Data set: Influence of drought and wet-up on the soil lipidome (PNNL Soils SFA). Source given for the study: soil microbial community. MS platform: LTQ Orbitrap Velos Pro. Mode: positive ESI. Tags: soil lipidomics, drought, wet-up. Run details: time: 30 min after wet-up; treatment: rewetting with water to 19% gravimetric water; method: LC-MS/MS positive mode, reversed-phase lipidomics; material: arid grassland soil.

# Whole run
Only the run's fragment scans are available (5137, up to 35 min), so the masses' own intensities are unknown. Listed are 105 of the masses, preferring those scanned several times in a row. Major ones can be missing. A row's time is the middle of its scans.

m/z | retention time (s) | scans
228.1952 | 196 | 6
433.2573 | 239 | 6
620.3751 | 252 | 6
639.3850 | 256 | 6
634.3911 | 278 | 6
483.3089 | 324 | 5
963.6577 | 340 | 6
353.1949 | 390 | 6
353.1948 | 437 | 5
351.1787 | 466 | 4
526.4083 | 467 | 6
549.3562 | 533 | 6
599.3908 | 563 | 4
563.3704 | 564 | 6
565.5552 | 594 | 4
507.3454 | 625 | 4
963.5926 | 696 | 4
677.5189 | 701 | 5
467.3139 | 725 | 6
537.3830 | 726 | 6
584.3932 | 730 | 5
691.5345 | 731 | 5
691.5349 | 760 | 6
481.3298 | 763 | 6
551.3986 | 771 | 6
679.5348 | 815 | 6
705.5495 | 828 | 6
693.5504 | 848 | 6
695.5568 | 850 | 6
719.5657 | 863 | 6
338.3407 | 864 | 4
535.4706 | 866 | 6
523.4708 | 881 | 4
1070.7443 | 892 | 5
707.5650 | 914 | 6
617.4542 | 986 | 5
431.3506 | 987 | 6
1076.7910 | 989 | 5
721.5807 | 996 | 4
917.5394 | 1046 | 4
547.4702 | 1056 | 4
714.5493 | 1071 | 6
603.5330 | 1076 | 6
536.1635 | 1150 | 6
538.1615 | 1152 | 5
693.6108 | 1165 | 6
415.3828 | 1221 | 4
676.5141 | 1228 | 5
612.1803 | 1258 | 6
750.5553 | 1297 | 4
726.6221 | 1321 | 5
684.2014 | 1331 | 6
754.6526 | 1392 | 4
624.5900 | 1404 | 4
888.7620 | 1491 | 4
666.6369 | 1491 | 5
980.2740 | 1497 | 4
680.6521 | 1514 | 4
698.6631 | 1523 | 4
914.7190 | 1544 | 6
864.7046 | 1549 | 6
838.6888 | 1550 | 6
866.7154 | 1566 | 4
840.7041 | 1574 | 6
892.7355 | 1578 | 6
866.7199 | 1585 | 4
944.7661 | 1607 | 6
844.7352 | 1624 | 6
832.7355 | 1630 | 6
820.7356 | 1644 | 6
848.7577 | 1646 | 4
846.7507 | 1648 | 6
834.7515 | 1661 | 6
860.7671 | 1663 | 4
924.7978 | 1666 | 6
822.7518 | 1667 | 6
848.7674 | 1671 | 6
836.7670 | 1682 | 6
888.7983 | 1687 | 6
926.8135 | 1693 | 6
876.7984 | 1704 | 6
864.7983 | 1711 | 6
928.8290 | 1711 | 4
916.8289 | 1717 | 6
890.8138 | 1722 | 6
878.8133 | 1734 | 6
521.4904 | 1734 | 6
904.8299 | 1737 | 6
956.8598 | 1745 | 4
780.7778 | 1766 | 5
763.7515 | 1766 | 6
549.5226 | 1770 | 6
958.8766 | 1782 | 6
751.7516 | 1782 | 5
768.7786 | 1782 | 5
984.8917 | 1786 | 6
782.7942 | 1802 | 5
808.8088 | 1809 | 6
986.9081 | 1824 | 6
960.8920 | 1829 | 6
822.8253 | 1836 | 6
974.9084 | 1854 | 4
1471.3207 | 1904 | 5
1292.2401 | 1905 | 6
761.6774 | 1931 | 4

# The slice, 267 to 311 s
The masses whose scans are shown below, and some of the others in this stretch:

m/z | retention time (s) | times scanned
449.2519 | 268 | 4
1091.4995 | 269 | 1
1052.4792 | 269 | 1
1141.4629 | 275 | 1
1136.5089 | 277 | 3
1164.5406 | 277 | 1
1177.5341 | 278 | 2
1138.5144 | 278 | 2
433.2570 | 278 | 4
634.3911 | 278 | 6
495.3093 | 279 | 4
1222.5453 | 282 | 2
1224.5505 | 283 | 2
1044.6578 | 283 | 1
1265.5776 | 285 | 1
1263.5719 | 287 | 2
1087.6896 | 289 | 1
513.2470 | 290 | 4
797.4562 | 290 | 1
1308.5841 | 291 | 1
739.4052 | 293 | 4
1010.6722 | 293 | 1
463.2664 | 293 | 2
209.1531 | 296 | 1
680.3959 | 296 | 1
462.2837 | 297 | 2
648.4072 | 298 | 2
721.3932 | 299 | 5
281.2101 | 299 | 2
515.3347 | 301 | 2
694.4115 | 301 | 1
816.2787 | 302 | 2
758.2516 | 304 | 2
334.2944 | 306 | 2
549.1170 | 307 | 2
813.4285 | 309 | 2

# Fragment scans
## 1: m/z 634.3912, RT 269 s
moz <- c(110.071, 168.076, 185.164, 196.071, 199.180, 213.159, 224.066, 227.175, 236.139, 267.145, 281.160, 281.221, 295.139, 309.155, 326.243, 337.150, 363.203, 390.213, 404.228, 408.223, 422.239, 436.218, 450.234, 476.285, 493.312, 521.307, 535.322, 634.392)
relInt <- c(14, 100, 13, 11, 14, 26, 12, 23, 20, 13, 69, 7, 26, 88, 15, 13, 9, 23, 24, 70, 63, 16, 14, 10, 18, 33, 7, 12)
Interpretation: Likely formula C31H51N7O7 ([M+H]+, ion C31H52N7O7+).
Peak assignments: m/z 110.071 C5H8N3+; m/z 168.076 C7H10N3O2+; m/z 185.164 C10H21N2O+; m/z 196.071 C8H10N3O3+; m/z 199.180 C11H23N2O+; m/z 213.159 C11H21N2O2+; m/z 227.175 C12H23N2O2+; m/z 236.139 C12H18N3O2+; m/z 267.145 C12H19N4O3+; m/z 281.160 C13H21N4O3+; m/z 281.221 C16H29N2O2+; m/z 295.139 C13H19N4O4+; m/z 309.155 C14H21N4O4+; m/z 326.243 C17H32N3O3+; m/z 337.150 C15H21N4O5+; m/z 363.203 C18H27N4O4+; m/z 390.213 C19H28N5O4+; m/z 404.228 C20H30N5O4+; m/z 408.223 C19H30N5O5+; m/z 422.239 C20H32N5O5+; m/z 436.218 C20H30N5O6+ (C11H22N2O lost); m/z 450.234 C21H32N5O6+ (C10H20N2O lost); m/z 476.285 C24H38N5O5+ (C7H14N2O2 lost); m/z 521.307 C25H41N6O6+ (C6H11NO lost); m/z 535.322 C26H43N6O6+ (C5H9NO lost); m/z 634.392 C31H52N7O7+ precursor

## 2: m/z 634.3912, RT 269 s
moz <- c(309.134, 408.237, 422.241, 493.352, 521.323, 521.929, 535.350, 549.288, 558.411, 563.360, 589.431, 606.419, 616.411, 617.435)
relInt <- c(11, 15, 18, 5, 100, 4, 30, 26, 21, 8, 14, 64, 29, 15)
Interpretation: Tentative composition C31H52N7O7+. A better scan would help confirm this.
Peak assignments: m/z 408.237 C22H34NO6+; m/z 422.241 C22H34N2O6+•; m/z 549.288 C25H39N7O7+•

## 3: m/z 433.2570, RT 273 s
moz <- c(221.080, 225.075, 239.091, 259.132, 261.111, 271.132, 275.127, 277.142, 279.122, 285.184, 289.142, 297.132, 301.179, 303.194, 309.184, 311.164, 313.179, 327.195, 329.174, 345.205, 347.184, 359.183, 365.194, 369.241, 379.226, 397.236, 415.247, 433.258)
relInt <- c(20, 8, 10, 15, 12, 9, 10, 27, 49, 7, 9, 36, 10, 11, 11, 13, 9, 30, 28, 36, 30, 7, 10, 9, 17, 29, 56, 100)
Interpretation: Composition C25H37O6+; not identified further.
Peak assignments: m/z 221.080 C12H13O4+; m/z 225.075 C11H13O5+; m/z 239.091 C12H15O5+ (C13H22O lost); m/z 259.132 C16H19O3+ (C9H18O3 lost); m/z 261.111 C15H17O4+ (C10H20O2 lost); m/z 271.132 C17H19O3+ (C8H18O3 lost); m/z 275.127 C16H19O4+ (C9H18O2 lost); m/z 277.142 C16H21O4+ (C9H16O2 lost); m/z 279.122 C15H19O5+ (C10H18O lost); m/z 285.184 C19H25O2+ (C6H12O4 lost); m/z 289.142 C17H21O4+ (C8H16O2 lost); m/z 297.132 C15H21O6+ (C10H16 lost); m/z 301.179 C19H25O3+ (C6H12O3 lost); m/z 303.194 C19H27O3+ (C6H10O3 lost); m/z 313.179 C20H25O3+ (C5H12O3 lost); m/z 327.195 C21H27O3+ (C4H10O3 lost); m/z 329.174 C20H25O4+ (C5H12O2 lost); m/z 345.205 C21H29O4+ (C4H8O2 lost); m/z 347.184 C20H27O5+ (C5H10O lost); m/z 359.183 C21H27O5+ (C4H10O lost); m/z 365.194 C20H29O6+ (C5H8 lost); m/z 369.241 C24H33O3+ (CH2O2 + H2O lost); m/z 379.226 C25H31O3+ (3 H2O lost); m/z 397.236 C25H33O4+ (2 H2O lost); m/z 415.247 C25H35O5+ (H2O lost); m/z 433.258 C25H37O6+ precursor

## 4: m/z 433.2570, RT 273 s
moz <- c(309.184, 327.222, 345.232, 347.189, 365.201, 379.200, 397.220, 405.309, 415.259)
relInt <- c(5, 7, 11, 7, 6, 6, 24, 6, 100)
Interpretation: Composition C25H37O6+; not identified further. A better scan would help confirm this. Much of the strong signal is not assigned to this ion.

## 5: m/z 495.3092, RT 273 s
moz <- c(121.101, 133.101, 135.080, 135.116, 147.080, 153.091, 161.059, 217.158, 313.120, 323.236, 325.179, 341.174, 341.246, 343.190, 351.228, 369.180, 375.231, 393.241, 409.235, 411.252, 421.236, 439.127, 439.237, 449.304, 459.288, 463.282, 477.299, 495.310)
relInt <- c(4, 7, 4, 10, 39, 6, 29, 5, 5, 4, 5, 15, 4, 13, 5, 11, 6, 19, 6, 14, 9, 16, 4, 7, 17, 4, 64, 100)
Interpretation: Level 4: C31H43O5+.
Peak assignments: m/z 121.101 C9H13+; m/z 133.101 C10H13+; m/z 135.080 C9H11O+; m/z 135.116 C10H15+; m/z 147.080 C10H11O+; m/z 153.091 C9H13O2+; m/z 161.059 C10H9O2+; m/z 217.158 C15H21O+; m/z 323.236 C23H31O+ (C8H12O4 lost); m/z 325.179 C21H25O3+ (C10H18O2 lost); m/z 341.174 C21H25O4+ (C10H18O lost); m/z 341.246 C23H33O2+ (C8H10O3 lost); m/z 343.190 C21H27O4+ (C10H16O lost); m/z 375.231 C26H31O2+ (C5H12O3 lost); m/z 393.241 C26H33O3+ (C5H10O2 lost); m/z 409.235 C26H33O4+ (C5H10O lost); m/z 411.252 C26H35O4+ (C5H8O lost); m/z 421.236 C27H33O4+ (C4H10O lost); m/z 449.304 C30H41O3+ (CH2O2 lost); m/z 459.288 C31H39O3+ (2 H2O lost); m/z 463.282 C30H39O4+ (CH4O lost); m/z 477.299 C31H41O4+ (H2O lost); m/z 495.310 C31H43O5+ precursor

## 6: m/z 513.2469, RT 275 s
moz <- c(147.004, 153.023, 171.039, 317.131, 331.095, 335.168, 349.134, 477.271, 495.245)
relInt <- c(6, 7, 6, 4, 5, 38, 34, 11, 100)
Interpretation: Losses from the precursor: HCl to 477.271. By mass alone: 171.039 C6H7N2O4+.

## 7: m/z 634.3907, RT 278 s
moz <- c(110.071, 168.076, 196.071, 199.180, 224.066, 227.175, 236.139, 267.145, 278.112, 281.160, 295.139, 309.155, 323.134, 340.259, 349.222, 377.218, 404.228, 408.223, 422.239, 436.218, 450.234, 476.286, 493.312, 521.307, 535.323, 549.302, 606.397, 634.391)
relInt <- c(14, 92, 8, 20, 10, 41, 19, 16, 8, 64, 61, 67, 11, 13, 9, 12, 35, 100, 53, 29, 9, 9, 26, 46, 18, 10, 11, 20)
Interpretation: Likely formula C31H51N7O7 ([M+H]+, ion C31H52N7O7+).
Peak assignments: m/z 110.071 C5H8N3+; m/z 168.076 C7H10N3O2+; m/z 196.071 C8H10N3O3+; m/z 199.180 C11H23N2O+; m/z 227.175 C12H23N2O2+; m/z 236.139 C12H18N3O2+; m/z 267.145 C12H19N4O3+; m/z 295.139 C13H19N4O4+; m/z 309.155 C14H21N4O4+; m/z 323.134 C14H19N4O5+; m/z 340.259 C18H34N3O3+; m/z 377.218 C19H29N4O4+; m/z 404.228 C20H30N5O4+; m/z 408.223 C19H30N5O5+; m/z 422.239 C20H32N5O5+; m/z 436.218 C20H30N5O6+ (C11H22N2O lost); m/z 450.234 C21H32N5O6+ (C10H20N2O lost); m/z 476.286 C24H38N5O5+ (C7H14N2O2 lost); m/z 521.307 C25H41N6O6+ (C6H11NO lost); m/z 535.323 C26H43N6O6+ (C5H9NO lost); m/z 549.302 C26H41N6O7+ (C5H11N lost); m/z 606.397 C30H52N7O6+ (CO lost); m/z 634.391 C31H52N7O7+ precursor

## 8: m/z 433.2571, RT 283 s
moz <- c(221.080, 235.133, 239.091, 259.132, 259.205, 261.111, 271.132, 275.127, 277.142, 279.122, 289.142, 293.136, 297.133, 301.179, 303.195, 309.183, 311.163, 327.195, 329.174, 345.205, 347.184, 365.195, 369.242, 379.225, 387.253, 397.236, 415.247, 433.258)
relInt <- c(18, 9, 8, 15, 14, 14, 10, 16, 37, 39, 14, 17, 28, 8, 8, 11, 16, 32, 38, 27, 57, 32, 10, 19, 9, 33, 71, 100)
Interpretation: Composition C25H37O6+; not identified further.
Peak assignments: m/z 221.080 C12H13O4+; m/z 235.133 C14H19O3+ (C11H18O3 lost); m/z 239.091 C12H15O5+ (C13H22O lost); m/z 259.132 C16H19O3+ (C9H18O3 lost); m/z 259.205 C18H27O+ (C7H10O5 lost); m/z 261.111 C15H17O4+ (C10H20O2 lost); m/z 271.132 C17H19O3+ (C8H18O3 lost); m/z 275.127 C16H19O4+ (C9H18O2 lost); m/z 277.142 C16H21O4+ (C9H16O2 lost); m/z 279.122 C15H19O5+ (C10H18O lost); m/z 289.142 C17H21O4+ (C8H16O2 lost); m/z 293.136 C16H21O5+ (C9H16O lost); m/z 297.133 C15H21O6+ (C10H16 lost); m/z 301.179 C19H25O3+ (C6H12O3 lost); m/z 303.195 C19H27O3+ (C6H10O3 lost); m/z 327.195 C21H27O3+ (C4H10O3 lost); m/z 329.174 C20H25O4+ (C5H12O2 lost); m/z 345.205 C21H29O4+ (C4H8O2 lost); m/z 347.184 C20H27O5+ (C5H10O lost); m/z 365.195 C20H29O6+ (C5H8 lost); m/z 369.242 C24H33O3+ (CH2O2 + H2O lost); m/z 379.225 C25H31O3+ (3 H2O lost); m/z 387.253 C24H35O4+ (CH2O2 lost); m/z 397.236 C25H33O4+ (2 H2O lost); m/z 415.247 C25H35O5+ (H2O lost); m/z 433.258 C25H37O6+ precursor

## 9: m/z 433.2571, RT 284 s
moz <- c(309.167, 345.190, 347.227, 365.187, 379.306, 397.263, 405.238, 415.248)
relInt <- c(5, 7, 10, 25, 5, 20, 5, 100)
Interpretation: Tentative composition C25H37O6+.
Peak assignments: m/z 415.248 C25H35O5+ (H2O lost)

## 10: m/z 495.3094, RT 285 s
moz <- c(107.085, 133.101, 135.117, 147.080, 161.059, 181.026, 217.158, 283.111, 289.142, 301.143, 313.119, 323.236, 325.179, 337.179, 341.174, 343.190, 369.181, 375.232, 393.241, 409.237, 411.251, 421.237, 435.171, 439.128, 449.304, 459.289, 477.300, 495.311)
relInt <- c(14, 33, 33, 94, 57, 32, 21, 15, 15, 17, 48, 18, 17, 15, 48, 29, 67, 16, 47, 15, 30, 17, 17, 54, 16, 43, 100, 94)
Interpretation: Losses from the precursor: H2O to 477.300, 2 H2O to 459.289, CH2O2 to 449.304. By mass alone: 135.117 C10H15+, 133.101 C10H13+, 107.085 C8H11+.

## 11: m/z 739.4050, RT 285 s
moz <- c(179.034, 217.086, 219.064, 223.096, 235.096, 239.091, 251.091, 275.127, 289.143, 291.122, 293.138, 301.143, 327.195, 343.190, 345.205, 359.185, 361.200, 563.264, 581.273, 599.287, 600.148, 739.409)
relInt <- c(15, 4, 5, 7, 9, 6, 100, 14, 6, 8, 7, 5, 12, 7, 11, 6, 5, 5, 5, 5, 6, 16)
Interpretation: Tentative composition C43H55N4O7+. Another ion of the same compound would help confirm this.
Peak assignments: m/z 179.034 C9H7O4+; m/z 217.086 C13H13O3+; m/z 219.064 C12H11O4+; m/z 327.195 C21H27O3+; m/z 563.264 C34H35N4O4+ (C9H20O3 lost); m/z 581.273 C34H37N4O5+ (C9H18O2 lost); m/z 599.287 C34H39N4O6+ (C9H16O lost); m/z 739.409 C43H55N4O7+ precursor

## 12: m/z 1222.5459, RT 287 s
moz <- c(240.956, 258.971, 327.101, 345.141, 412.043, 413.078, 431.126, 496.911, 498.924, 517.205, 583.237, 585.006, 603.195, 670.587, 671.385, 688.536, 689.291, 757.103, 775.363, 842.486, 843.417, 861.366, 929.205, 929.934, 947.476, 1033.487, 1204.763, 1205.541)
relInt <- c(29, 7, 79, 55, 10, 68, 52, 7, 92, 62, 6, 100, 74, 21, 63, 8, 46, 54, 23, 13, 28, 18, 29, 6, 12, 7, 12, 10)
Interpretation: Tentative composition C56H88NO28+. Another ion of the same compound would help confirm this.
Peak assignments: m/z 327.101 C22H15O3+; m/z 345.141 C15H23NO8+•; m/z 431.126 C29H19O4+; m/z 517.205 C27H33O10+; m/z 757.103 C22H31NO28+•; m/z 842.486 C43H72NO15+; m/z 947.476 C53H71O15+; m/z 1033.487 C42H81O28+ (C14H7N lost)

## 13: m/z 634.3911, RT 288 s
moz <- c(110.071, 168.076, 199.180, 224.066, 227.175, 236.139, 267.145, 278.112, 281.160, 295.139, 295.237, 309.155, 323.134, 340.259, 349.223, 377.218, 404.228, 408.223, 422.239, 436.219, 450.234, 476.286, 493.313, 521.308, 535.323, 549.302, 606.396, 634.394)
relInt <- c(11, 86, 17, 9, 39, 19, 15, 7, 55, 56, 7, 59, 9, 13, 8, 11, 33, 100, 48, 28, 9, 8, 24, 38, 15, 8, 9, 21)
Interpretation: Likely formula C31H51N7O7 ([M+H]+, ion C31H52N7O7+).
Peak assignments: m/z 110.071 C5H8N3+; m/z 168.076 C7H10N3O2+; m/z 199.180 C11H23N2O+; m/z 227.175 C12H23N2O2+; m/z 236.139 C12H18N3O2+; m/z 267.145 C12H19N4O3+; m/z 281.160 C13H21N4O3+; m/z 295.139 C13H19N4O4+; m/z 295.237 C17H31N2O2+; m/z 309.155 C14H21N4O4+; m/z 323.134 C14H19N4O5+; m/z 340.259 C18H34N3O3+; m/z 377.218 C19H29N4O4+; m/z 404.228 C20H30N5O4+; m/z 408.223 C19H30N5O5+; m/z 422.239 C20H32N5O5+; m/z 436.219 C20H30N5O6+ (C11H22N2O lost); m/z 450.234 C21H32N5O6+ (C10H20N2O lost); m/z 476.286 C24H38N5O5+ (C7H14N2O2 lost); m/z 535.323 C26H43N6O6+ (C5H9NO lost); m/z 549.302 C26H41N6O7+ (C5H11N lost); m/z 606.396 C30H52N7O6+ (CO lost); m/z 634.394 C31H52N7O7+ precursor

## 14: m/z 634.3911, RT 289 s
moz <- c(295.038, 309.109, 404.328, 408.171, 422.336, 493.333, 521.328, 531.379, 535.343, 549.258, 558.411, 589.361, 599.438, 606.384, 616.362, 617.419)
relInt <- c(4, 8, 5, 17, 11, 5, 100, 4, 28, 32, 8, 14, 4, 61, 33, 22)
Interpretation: Tentative composition C31H52N7O7+. A better scan would help confirm this.

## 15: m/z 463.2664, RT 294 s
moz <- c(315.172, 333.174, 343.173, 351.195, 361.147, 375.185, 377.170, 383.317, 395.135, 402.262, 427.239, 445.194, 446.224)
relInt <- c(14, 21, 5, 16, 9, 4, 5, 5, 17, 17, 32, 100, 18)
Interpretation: Composition C26H39O7+; not identified further. A better scan would help confirm this. Much of the strong signal is not assigned to this ion.

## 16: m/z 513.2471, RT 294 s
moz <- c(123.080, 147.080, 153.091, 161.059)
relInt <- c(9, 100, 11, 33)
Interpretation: Tentative formulas, best first: C29H37O8+ 0.79. Under C29H37O8+: fragment formulas: 161.059 C10H9O2+, 153.091 C9H13O2+, 147.080 C10H11O+, 123.080 C8H11O+.

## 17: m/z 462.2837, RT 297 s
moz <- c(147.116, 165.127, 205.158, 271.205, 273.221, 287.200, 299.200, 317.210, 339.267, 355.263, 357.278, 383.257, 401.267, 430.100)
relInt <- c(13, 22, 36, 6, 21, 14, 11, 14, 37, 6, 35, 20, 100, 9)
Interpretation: Tentative composition C26H40NO6+.
Peak assignments: m/z 147.116 C11H15+; m/z 165.127 C11H17O+; m/z 205.158 C14H21O+; m/z 271.205 C19H27O+ (C7H13NO5 lost); m/z 273.221 C19H29O+ (C7H11NO5 lost); m/z 287.200 C19H27O2+ (C7H13NO4 lost); m/z 299.200 C20H27O2+ (C6H13NO4 lost); m/z 317.210 C20H29O3+ (C6H11NO3 lost); m/z 339.267 C24H35O+ (C2H5NO5 lost); m/z 355.263 C24H35O2+ (C2H5NO4 lost); m/z 357.278 C24H37O2+ (C2H3NO4 lost); m/z 383.257 C25H35O3+ (CH5NO3 lost); m/z 401.267 C25H37O4+ (CH3NO2 lost)

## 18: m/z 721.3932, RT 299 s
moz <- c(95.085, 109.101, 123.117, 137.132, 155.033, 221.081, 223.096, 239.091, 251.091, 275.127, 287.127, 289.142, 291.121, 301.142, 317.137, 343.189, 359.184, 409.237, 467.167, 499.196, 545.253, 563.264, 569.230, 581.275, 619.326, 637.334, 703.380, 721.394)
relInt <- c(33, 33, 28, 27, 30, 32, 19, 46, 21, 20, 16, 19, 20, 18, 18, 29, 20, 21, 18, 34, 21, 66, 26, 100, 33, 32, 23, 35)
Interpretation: Tentative composition C43H53N4O6+. A better scan would help confirm this.
Peak assignments: m/z 95.085 C7H11+; m/z 109.101 C8H13+; m/z 123.117 C9H15+; m/z 137.132 C10H17+; m/z 155.033 C7H7O4+; m/z 289.142 C17H21O4+; m/z 291.121 C16H19O5+; m/z 301.142 C18H21O4+; m/z 317.137 C18H21O5+; m/z 499.196 C28H27N4O5+; m/z 545.253 C34H33N4O3+ (C9H20O3 lost); m/z 563.264 C34H35N4O4+ (C9H18O2 lost); m/z 581.275 C34H37N4O5+ (C9H16O lost); m/z 619.326 C38H43N4O4+ (C5H10O2 lost); m/z 637.334 C38H45N4O5+ (C5H8O lost); m/z 703.380 C43H51N4O5+ (H2O lost); m/z 721.394 C43H53N4O6+ precursor

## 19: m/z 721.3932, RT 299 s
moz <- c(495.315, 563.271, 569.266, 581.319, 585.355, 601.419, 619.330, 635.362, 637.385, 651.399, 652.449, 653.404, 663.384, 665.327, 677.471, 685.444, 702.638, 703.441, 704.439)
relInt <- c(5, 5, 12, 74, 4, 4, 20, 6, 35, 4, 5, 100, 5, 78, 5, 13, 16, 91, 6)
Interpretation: Tentative composition C43H53N4O6+. A better scan would help confirm this.

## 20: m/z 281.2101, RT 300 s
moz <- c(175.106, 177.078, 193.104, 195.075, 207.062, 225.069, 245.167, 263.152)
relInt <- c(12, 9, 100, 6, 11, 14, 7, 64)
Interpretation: Composition C17H29O3+; not identified further. A better scan would help confirm this. Much of the strong signal is not assigned to this ion.

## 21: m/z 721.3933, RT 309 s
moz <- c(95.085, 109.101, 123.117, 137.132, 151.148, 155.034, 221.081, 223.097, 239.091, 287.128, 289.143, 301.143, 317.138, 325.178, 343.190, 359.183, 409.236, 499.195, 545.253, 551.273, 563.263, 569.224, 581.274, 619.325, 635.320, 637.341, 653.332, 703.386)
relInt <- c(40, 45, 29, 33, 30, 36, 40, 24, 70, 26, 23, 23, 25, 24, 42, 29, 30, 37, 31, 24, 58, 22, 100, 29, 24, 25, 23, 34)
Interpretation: Tentative composition C43H53N4O6+. A better scan would help confirm this.
Peak assignments: m/z 95.085 C7H11+; m/z 109.101 C8H13+; m/z 123.117 C9H15+; m/z 137.132 C10H17+; m/z 151.148 C11H19+; m/z 155.034 C7H7O4+; m/z 325.178 C21H25O3+; m/z 359.183 C21H27O5+; m/z 499.195 C28H27N4O5+; m/z 545.253 C34H33N4O3+ (C9H20O3 lost); m/z 563.263 C34H35N4O4+ (C9H18O2 lost); m/z 581.274 C34H37N4O5+ (C9H16O lost); m/z 619.325 C38H43N4O4+ (C5H10O2 lost); m/z 635.320 C38H43N4O5+ (C5H10O lost); m/z 653.332 C38H45N4O6+ (C5H8 lost); m/z 703.386 C43H51N4O5+ (H2O lost)

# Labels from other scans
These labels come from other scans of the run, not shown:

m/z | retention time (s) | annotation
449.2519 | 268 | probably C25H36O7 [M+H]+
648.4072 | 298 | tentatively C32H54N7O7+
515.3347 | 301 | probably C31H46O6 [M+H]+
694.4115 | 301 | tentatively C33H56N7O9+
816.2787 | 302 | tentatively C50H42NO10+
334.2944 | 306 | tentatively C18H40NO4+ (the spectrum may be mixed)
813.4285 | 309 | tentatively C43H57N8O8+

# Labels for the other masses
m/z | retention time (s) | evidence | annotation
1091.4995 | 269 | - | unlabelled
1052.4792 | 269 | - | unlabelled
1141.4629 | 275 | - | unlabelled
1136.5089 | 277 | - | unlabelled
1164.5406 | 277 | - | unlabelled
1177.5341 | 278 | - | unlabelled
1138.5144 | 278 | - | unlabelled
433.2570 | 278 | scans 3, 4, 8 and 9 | C25H37O6+
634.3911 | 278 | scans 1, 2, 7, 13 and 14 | probably C31H51N7O7 [M+H]+
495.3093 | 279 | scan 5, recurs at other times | C31H43O5+ (perhaps background, or a peak's tail)
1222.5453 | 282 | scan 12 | tentatively C56H88NO28+
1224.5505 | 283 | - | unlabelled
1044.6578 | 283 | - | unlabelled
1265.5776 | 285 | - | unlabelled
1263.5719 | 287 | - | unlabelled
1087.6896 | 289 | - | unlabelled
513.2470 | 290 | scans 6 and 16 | unlabelled
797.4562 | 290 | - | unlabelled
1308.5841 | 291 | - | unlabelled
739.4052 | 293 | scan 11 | tentatively C43H55N4O7+
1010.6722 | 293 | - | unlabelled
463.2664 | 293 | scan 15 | probably C26H39O7+ (the spectrum may be mixed)
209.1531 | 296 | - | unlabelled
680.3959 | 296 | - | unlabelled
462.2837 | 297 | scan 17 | tentatively C26H40NO6+
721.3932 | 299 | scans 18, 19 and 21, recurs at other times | tentatively C43H53N4O6+ (perhaps background, or a peak's tail)
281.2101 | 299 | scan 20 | probably C17H29O3+ (the spectrum may be mixed)
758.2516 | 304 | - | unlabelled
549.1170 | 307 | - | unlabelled